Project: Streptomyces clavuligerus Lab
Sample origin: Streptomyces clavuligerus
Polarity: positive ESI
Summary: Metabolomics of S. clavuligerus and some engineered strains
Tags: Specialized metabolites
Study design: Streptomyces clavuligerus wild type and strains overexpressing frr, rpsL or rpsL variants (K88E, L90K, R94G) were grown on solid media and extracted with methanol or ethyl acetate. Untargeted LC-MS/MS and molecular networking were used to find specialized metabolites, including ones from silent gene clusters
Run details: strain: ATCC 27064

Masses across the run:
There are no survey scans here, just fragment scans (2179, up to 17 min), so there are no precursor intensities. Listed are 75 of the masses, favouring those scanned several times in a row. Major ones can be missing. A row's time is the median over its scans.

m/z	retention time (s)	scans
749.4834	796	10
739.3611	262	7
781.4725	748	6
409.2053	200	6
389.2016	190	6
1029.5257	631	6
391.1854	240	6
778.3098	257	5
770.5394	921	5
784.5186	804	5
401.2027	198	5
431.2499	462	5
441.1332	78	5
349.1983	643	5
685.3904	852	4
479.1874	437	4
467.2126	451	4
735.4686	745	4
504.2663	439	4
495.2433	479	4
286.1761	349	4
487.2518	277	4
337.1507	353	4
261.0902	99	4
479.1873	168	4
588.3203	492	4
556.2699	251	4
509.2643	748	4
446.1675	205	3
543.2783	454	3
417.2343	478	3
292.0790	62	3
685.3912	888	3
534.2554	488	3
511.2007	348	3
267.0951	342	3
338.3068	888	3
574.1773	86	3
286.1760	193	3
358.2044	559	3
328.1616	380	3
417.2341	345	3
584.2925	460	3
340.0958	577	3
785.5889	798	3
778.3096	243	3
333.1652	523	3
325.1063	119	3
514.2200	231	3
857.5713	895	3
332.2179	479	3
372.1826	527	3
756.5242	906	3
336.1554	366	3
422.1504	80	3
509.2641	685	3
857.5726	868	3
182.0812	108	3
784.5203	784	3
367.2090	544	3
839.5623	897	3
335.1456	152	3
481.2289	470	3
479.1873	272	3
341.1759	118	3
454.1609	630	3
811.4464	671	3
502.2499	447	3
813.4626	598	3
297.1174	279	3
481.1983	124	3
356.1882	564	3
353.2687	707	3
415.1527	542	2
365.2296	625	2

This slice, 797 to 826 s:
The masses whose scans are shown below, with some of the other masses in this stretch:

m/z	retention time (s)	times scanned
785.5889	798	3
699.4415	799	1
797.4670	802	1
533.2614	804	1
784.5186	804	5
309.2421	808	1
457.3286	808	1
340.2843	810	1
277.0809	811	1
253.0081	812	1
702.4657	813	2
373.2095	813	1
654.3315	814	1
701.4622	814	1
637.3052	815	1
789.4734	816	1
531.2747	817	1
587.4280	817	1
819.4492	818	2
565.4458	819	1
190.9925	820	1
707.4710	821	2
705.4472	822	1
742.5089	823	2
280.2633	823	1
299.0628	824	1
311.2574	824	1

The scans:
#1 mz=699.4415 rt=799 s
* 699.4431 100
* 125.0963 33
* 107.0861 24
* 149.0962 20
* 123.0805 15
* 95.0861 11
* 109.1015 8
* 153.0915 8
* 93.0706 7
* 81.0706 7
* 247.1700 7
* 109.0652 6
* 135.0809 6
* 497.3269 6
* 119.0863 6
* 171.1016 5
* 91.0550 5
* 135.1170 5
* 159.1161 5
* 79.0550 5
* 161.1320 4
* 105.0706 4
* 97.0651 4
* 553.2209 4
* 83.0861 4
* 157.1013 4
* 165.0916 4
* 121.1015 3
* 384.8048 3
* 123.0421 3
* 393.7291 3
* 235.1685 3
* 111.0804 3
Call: Small ions: 171.1016 C9H15O3+, 165.0916 C10H13O2+, 157.1013 C12H13+, 153.0915 C9H13O2+, 149.0962 C10H13O+, 135.1170 C10H15+, 135.0809 C9H11O+, 125.0963 C8H13O+, 123.0805 C8H11O+, 121.1015 C9H13+, 119.0863 C9H11+, 111.0804 C7H11O+, 109.1015 C8H13+, 109.0652 C7H9O+, 107.0861 C8H11+, 97.0651 C6H9O+, 95.0861 C7H11+, 93.0706 C7H9+, 83.0861 C6H11+. Candidate ion formulas, none certain: C48H59O4+, score 0.40.

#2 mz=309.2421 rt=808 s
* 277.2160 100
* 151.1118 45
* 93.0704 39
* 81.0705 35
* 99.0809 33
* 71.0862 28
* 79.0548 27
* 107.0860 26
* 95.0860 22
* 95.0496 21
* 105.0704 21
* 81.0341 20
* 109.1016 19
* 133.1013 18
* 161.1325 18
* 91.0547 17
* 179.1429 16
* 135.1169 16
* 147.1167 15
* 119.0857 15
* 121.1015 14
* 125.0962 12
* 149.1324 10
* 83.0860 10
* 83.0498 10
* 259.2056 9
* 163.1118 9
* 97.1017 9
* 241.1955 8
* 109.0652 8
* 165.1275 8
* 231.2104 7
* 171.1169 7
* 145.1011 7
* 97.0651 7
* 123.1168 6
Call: Level 3: related to FA 18:3;O, with +CH2 (+14.0157 Da). Formula C19H32O3, [M+H]+. Reads as one more CH2 (methylated form or homolog). Treat the relationship as a lead only.
Annotated peaks:
- m/z 71.0862 C5H11+
- m/z 79.0548 C6H7+
- m/z 81.0341 C5H5O+
- m/z 81.0705 C6H9+
- m/z 83.0498 C5H7O+
- m/z 83.0860 C6H11+
- m/z 91.0547 C7H7+
- m/z 93.0704 C7H9+
- m/z 95.0496 C6H7O+
- m/z 95.0860 C7H11+
- m/z 97.0651 C6H9O+
- m/z 97.1017 C7H13+
- m/z 99.0809 C6H11O+
- m/z 105.0704 C8H9+
- m/z 107.0860 C8H11+
- m/z 109.0652 C7H9O+
- m/z 109.1016 C8H13+
- m/z 119.0857 C9H11+ loss of C10H22O3
- m/z 121.1015 C9H13+ loss of C10H20O3
- m/z 123.1168 C9H15+ loss of C10H18O3
- m/z 125.0962 C8H13O+ loss of C11H20O2
- m/z 133.1013 C10H13+ loss of C9H20O3
- m/z 135.1169 C10H15+ loss of C9H18O3
- m/z 145.1011 C11H13+
- m/z 147.1167 C11H15+ loss of C8H18O3
- m/z 149.1324 C11H17+ loss of C8H16O3
- m/z 151.1118 C10H15O+ loss of C9H18O2
- m/z 161.1325 C12H17+ loss of C7H16O3
- m/z 165.1275 C11H17O+ loss of C8H16O2
- m/z 179.1429 C12H19O+ loss of C7H14O2
- m/z 259.2056 C18H27O+
- m/z 277.2160 C18H29O2+ loss of CH4O

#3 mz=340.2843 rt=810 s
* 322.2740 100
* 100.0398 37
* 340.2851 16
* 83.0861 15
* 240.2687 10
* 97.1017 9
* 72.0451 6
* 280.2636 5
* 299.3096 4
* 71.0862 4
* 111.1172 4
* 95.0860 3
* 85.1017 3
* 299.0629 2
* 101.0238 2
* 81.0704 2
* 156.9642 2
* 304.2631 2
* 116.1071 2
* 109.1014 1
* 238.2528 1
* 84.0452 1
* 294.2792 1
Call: Ion C20H38NO3+, likely [M+H]+ of C20H37NO3; structure open. Estimated probability 0.89.
Annotated peaks:
- m/z 71.0862 C5H11+
- m/z 72.0451 C3H6NO+
- m/z 83.0861 C6H11+
- m/z 97.1017 C7H13+
- m/z 100.0398 C4H6NO2+
- m/z 240.2687 C16H34N+ loss of C4H4O3
- m/z 280.2636 C18H34NO+ loss of C2H4O2
- m/z 322.2740 C20H36NO2+ loss of H2O
- m/z 340.2851 C20H38NO3+ (precursor)
Candidates for C20H37NO3 [M+H]+, with the chance of each:
- CCCCCCC=CCCCCCCCCNC(=O)CCC(=O)O (in silico) (20%)
- not listed (80%)

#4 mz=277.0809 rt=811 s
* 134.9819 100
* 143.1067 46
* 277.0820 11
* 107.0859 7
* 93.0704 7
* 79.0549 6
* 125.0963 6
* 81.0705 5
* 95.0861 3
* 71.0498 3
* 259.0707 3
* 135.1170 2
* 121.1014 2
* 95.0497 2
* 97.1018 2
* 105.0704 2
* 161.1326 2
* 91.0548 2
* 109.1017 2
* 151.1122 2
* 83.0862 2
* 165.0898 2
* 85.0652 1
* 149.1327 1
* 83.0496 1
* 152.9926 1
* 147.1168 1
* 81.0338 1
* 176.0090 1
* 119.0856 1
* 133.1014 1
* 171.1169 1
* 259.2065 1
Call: Ion C9H19NaO6P+, likely [M+Na]+ of C9H19O6P; structure open. Estimated probability 0.83.
Annotated peaks:
- m/z 79.0549 C6H7+
- m/z 81.0705 C6H9+
- m/z 93.0704 C7H9+
- m/z 107.0859 C8H11+
- m/z 125.0963 C8H13O+
- m/z 134.9819 CH5NaO4P+ loss of C8H14O2
- m/z 143.1067 C8H15O2+ loss of CH4NaO4P
- m/z 277.0820 C9H19NaO6P+ (precursor)

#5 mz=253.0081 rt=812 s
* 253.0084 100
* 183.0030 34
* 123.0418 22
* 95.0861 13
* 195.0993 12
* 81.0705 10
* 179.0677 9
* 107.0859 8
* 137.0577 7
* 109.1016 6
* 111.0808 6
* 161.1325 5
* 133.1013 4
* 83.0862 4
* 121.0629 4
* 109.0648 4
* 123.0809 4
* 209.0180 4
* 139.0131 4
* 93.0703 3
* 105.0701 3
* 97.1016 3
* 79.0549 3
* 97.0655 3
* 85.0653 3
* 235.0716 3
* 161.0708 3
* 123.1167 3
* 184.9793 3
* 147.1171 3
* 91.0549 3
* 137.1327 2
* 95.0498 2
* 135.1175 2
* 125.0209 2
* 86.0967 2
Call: Tentative composition C8H10N2NaO2S2+.

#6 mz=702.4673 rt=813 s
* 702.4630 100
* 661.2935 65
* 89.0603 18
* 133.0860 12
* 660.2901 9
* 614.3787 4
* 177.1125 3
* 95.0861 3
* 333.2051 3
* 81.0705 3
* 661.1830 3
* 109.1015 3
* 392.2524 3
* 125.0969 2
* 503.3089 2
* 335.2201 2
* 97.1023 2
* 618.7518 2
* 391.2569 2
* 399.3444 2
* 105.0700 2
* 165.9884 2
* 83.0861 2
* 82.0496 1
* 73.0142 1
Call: Small ions: 133.0860 C6H13O3+, 89.0603 C4H9O2+. Possible markers: 133.0860 (polyethylene glycol unit), 89.0603 (polyethylene glycol unit).

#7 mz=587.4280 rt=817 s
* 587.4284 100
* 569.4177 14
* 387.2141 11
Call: Tentative composition C34H60NaO6+. Estimated probability 0.82.
Annotated peaks:
- m/z 387.2141 C21H32NaO5+
- m/z 569.4177 C34H58NaO5+ loss of H2O
- m/z 587.4284 C34H60NaO6+ (precursor)

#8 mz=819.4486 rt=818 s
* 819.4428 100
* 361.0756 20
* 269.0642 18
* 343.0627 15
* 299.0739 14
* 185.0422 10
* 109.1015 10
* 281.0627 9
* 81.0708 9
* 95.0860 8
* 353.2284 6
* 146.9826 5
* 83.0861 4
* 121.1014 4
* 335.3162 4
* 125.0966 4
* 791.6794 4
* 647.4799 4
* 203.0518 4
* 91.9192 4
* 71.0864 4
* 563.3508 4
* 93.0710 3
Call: Small ions: 125.0966 C8H13O+, 121.1014 C9H13+, 109.1015 C8H13+, 95.0860 C7H11+, 83.0861 C6H11+.

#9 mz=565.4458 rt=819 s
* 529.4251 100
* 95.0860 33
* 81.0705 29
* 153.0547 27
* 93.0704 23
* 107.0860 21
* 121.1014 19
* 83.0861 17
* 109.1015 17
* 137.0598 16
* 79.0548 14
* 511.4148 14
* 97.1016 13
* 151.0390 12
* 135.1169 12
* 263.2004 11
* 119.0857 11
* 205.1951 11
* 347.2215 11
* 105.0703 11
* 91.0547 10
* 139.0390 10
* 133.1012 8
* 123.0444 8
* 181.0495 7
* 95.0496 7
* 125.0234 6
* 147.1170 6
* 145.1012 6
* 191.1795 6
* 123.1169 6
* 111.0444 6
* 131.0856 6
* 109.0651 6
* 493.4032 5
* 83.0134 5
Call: Ion C34H61O6+, likely [M+H]+ of C34H60O6; structure open. Estimated probability 0.87.
Annotated peaks:
- m/z 79.0548 C6H7+
- m/z 81.0705 C6H9+
- m/z 83.0134 C4H3O2+
- m/z 83.0861 C6H11+
- m/z 91.0547 C7H7+
- m/z 93.0704 C7H9+
- m/z 95.0496 C6H7O+
- m/z 95.0860 C7H11+
- m/z 97.1016 C7H13+
- m/z 105.0703 C8H9+
- m/z 107.0860 C8H11+
- m/z 109.0651 C7H9O+
- m/z 109.1015 C8H13+
- m/z 111.0444 C6H7O2+
- m/z 119.0857 C9H11+
- m/z 121.1014 C9H13+
- m/z 123.0444 C7H7O2+
- m/z 123.1169 C9H15+
- m/z 125.0234 C6H5O3+
- m/z 131.0856 C10H11+
- m/z 133.1012 C10H13+
- m/z 135.1169 C10H15+
- m/z 137.0598 C8H9O2+
- m/z 139.0390 C7H7O3+
- m/z 145.1012 C11H13+
- m/z 147.1170 C11H15+
- m/z 151.0390 C8H7O3+
- m/z 153.0547 C8H9O3+
- m/z 181.0495 C9H9O4+
- m/z 191.1795 C14H23+
- m/z 205.1951 C15H25+
- m/z 263.2004 C17H27O2+
- m/z 511.4148 C34H55O3+ loss of 3 H2O
- m/z 529.4251 C34H57O4+ loss of 2 H2O

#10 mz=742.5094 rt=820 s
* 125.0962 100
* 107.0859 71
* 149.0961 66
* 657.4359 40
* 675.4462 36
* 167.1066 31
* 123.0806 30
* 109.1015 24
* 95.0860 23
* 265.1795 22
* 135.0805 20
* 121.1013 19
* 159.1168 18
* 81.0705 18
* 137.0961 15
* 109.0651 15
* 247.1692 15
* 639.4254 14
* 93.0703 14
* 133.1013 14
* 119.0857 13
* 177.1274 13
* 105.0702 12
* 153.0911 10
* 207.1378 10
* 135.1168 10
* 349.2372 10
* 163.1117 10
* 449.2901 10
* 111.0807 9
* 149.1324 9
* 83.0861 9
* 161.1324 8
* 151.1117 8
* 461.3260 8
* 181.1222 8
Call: Nigericin, COC1CC(CC2CCC(C)C(C(C)C(=O)O)O2)OC2(OC(C)(C3CCC(C)(C4OC(C5OC(O)(CO)C(C)CC5C)CC4C)O3)CC2C)C1C or a close isomer (C40H68O11, [M+NH4]+). Estimated probability 0.92.
Annotated peaks:
- m/z 81.0705 C6H9+
- m/z 83.0861 C6H11+
- m/z 93.0703 C7H9+
- m/z 95.0860 C7H11+
- m/z 105.0702 C8H9+
- m/z 107.0859 C8H11+
- m/z 109.0651 C7H9O+
- m/z 109.1015 C8H13+
- m/z 111.0807 C7H11O+
- m/z 119.0857 C9H11+
- m/z 121.1013 C9H13+
- m/z 123.0806 C8H11O+
- m/z 125.0962 C8H13O+
- m/z 133.1013 C10H13+
- m/z 135.0805 C9H11O+
- m/z 135.1168 C10H15+
- m/z 137.0961 C9H13O+
- m/z 149.0961 C10H13O+
- m/z 149.1324 C11H17+
- m/z 151.1117 C10H15O+
- m/z 153.0911 C9H13O2+
- m/z 159.1168 C12H15+
- m/z 161.1324 C12H17+
- m/z 163.1117 C11H15O+
- m/z 167.1066 C10H15O2+
- m/z 177.1274 C12H17O+
- m/z 181.1222 C11H17O2+
- m/z 207.1378 C13H19O2+
- m/z 247.1692 C16H23O2+
- m/z 265.1795 C16H25O3+
- m/z 349.2372 C21H33O4+
- m/z 449.2901 C26H41O6+
- m/z 461.3260 C28H45O5+
- m/z 639.4254 C39H59O7+
- m/z 657.4359 C39H61O8+
- m/z 675.4462 C39H63O9+
Candidates for C40H68O11 [M+NH4]+, with the chance of each:
- Nigericin, COC1CC(CC2CCC(C)C(C(C)C(=O)O)O2)OC2(OC(C)(C3CCC(C)(C4OC(C5OC(O)(CO)C(C)CC5C)CC4C)O3)CC2C)C1C (26%)
- Abierixin, COC1CC(CC(O)CCC(C)C=C(C)C(=O)O)OC2(OC(C)(C3CCC(C)(C4OC(C5OC(O)(CO)C(C)CC5C)CC4C)O3)CC2C)C1C (12%)
- CC1CC(C)C(O)(CO)OC1C1CC(C)C(C2(C)CCC(C3(C)CC(C)C4(OC(CC5CCC(C)C(C(C)C(=O)O)O5)CC(CO)C4C)O3)O2)O1 (4%)
- not listed (58%)

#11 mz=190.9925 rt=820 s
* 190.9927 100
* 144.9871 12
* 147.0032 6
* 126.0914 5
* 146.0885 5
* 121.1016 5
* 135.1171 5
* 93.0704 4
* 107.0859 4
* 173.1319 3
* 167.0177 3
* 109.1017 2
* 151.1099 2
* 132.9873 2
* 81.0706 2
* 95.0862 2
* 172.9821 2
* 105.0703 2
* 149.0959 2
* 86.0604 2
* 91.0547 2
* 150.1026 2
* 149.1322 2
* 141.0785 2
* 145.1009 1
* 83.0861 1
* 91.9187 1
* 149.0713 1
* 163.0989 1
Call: Mass differences fit H2O to 172.9821, CO2 to 147.0032, CH2O2 to 144.9871.

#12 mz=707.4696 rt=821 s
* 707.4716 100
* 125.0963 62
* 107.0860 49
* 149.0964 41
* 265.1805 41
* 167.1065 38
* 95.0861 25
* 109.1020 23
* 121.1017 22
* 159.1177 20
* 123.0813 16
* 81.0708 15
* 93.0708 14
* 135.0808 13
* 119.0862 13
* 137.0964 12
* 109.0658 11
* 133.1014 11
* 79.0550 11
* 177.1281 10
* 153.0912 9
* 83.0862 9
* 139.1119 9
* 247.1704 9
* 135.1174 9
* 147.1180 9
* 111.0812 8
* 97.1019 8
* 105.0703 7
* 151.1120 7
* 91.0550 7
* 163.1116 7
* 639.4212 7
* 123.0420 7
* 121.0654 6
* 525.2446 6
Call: Appears at about the same time as scan 10, and the two masses fit one molecule, C40H68O11, as [M+NH4]+ there and [M+H-H2O]+ here. The ion is then C40H67O10+.
Annotated peaks:
- m/z 79.0550 C6H7+
- m/z 81.0708 C6H9+
- m/z 83.0862 C6H11+
- m/z 91.0550 C7H7+
- m/z 93.0708 C7H9+
- m/z 95.0861 C7H11+
- m/z 97.1019 C7H13+
- m/z 105.0703 C8H9+
- m/z 107.0860 C8H11+
- m/z 109.0658 C7H9O+
- m/z 109.1020 C8H13+
- m/z 111.0812 C7H11O+
- m/z 119.0862 C9H11+
- m/z 121.0654 C8H9O+
- m/z 121.1017 C9H13+
- m/z 123.0813 C8H11O+
- m/z 125.0963 C8H13O+
- m/z 133.1014 C10H13+
- m/z 135.0808 C9H11O+
- m/z 135.1174 C10H15+
- m/z 137.0964 C9H13O+
- m/z 139.1119 C9H15O+
- m/z 147.1180 C11H15+
- m/z 149.0964 C10H13O+
- m/z 151.1120 C10H15O+
- m/z 153.0912 C9H13O2+
- m/z 159.1177 C12H15+
- m/z 163.1116 C11H15O+
- m/z 167.1065 C10H15O2+
- m/z 177.1281 C12H17O+
- m/z 247.1704 C16H23O2+
- m/z 265.1805 C16H25O3+
- m/z 707.4716 C40H67O10+ (precursor)

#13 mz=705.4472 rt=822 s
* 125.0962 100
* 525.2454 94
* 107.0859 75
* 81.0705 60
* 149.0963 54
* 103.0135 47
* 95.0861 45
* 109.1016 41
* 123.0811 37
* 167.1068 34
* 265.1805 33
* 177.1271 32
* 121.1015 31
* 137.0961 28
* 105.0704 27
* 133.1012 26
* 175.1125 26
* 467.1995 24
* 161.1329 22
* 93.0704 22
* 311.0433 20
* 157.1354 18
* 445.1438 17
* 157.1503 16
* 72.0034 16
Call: Small ions: 161.1329 C12H17+, 149.0963 C10H13O+, 137.0961 C9H13O+, 133.1012 C10H13+, 125.0962 C8H13O+, 123.0811 C8H11O+, 121.1015 C9H13+, 109.1016 C8H13+, 107.0859 C8H11+, 105.0704 C8H9+, 95.0861 C7H11+, 93.0704 C7H9+, 81.0705 C6H9+.

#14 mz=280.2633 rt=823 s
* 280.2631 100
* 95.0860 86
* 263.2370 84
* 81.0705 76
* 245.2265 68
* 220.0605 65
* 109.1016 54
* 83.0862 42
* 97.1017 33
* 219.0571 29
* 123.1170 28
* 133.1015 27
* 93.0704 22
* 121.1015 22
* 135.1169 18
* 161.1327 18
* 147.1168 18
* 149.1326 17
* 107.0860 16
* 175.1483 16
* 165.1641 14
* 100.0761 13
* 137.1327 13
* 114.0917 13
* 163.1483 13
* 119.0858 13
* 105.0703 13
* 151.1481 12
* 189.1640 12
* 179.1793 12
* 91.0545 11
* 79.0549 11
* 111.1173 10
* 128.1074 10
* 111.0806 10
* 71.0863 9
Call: Composition C18H34NO+; not identified further. Estimated probability 0.99.
Annotated peaks:
- m/z 71.0863 C5H11+
- m/z 79.0549 C6H7+
- m/z 81.0705 C6H9+ loss of C12H25NO
- m/z 83.0862 C6H11+ loss of C12H23NO
- m/z 91.0545 C7H7+
- m/z 93.0704 C7H9+ loss of C11H25NO
- m/z 95.0860 C7H11+ loss of C11H23NO
- m/z 97.1017 C7H13+ loss of C11H21NO
- m/z 100.0761 C5H10NO+ loss of C13H24
- m/z 105.0703 C8H9+
- m/z 107.0860 C8H11+ loss of C10H23NO
- m/z 109.1016 C8H13+ loss of C10H21NO
- m/z 111.0806 C7H11O+ loss of C11H23N
- m/z 111.1173 C8H15+ loss of C10H19NO
- m/z 114.0917 C6H12NO+ loss of C12H22
- m/z 119.0858 C9H11+
- m/z 121.1015 C9H13+ loss of C9H21NO
- m/z 123.1170 C9H15+ loss of C9H19NO
- m/z 128.1074 C7H14NO+ loss of C11H20
- m/z 133.1015 C10H13+
- m/z 135.1169 C10H15+ loss of C8H19NO
- m/z 137.1327 C10H17+ loss of C8H17NO
- m/z 147.1168 C11H15+
- m/z 149.1326 C11H17+ loss of C7H17NO
- m/z 151.1481 C11H19+ loss of C7H15NO
- m/z 163.1483 C12H19+ loss of C6H15NO
- m/z 165.1641 C12H21+ loss of C6H13NO
- m/z 179.1793 C13H23+ loss of C5H11NO
- m/z 245.2265 C18H29+ loss of H2O + NH3
- m/z 263.2370 C18H31O+ loss of NH3
- m/z 280.2631 C18H34NO+ (precursor)

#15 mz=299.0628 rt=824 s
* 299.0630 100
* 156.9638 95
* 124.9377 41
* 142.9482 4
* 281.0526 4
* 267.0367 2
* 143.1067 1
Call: Reads as inorganic or metal-containing ion. Estimated probability 0.80.

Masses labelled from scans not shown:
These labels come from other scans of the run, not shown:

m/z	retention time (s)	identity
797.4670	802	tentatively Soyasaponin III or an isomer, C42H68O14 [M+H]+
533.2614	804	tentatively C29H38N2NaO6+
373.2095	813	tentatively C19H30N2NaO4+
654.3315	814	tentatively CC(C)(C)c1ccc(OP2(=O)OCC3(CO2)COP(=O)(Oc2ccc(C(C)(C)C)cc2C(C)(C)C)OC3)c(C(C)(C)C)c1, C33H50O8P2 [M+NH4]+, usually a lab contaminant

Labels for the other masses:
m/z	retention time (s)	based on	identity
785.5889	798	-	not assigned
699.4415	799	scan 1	not assigned
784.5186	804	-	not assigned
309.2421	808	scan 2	probably C19H32O3 [M+H]+
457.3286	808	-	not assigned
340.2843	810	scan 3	probably C20H37NO3 [M+H]+
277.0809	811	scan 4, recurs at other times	probably C9H19O6P [M+Na]+ (perhaps background, or a peak's tail)
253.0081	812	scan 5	tentatively C8H10N2NaO2S2+
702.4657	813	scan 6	not assigned
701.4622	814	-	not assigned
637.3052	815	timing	probably [M+H]+ of the molecule that gives 654.3315 (C33H50O8P2), usually a lab contaminant
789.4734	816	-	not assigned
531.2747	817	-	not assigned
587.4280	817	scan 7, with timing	probably [M+Na]+ of the molecule that gives 565.4458 (C34H60O6)
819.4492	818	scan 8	not assigned
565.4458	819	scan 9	probably C34H60O6 [M+H]+
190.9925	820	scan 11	not assigned
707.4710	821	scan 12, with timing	probably [M+H-H2O]+ of the molecule that gives 742.5089 (Nigericin or an isomer)
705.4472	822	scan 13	not assigned
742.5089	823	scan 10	Nigericin or an isomer, C40H68O11 [M+NH4]+
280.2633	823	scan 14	C18H34NO+
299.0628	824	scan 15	probably an inorganic or metal-containing ion
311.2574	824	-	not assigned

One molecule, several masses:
- At 814 s, 2 masses probably come from one molecule, tentatively CC(C)(C)c1ccc(OP2(=O)OCC3(CO2)COP(=O)(Oc2ccc(C(C)(C)C)cc2C(C)(C)C)OC3)c(C(C)(C)C)c1 (C33H50O8P2), usually a lab contaminant: 654.3315 [M+NH4]+ and 637.3052 [M+H]+.
- At 819 s, 2 masses probably come from one molecule, C34H60O6: 565.4458 [M+H]+ and 587.4280 [M+Na]+.
- At 823 s, 2 masses probably come from one molecule, Nigericin or an isomer (C40H68O11): 742.5089 [M+NH4]+ and 707.4710 [M+H-H2O]+.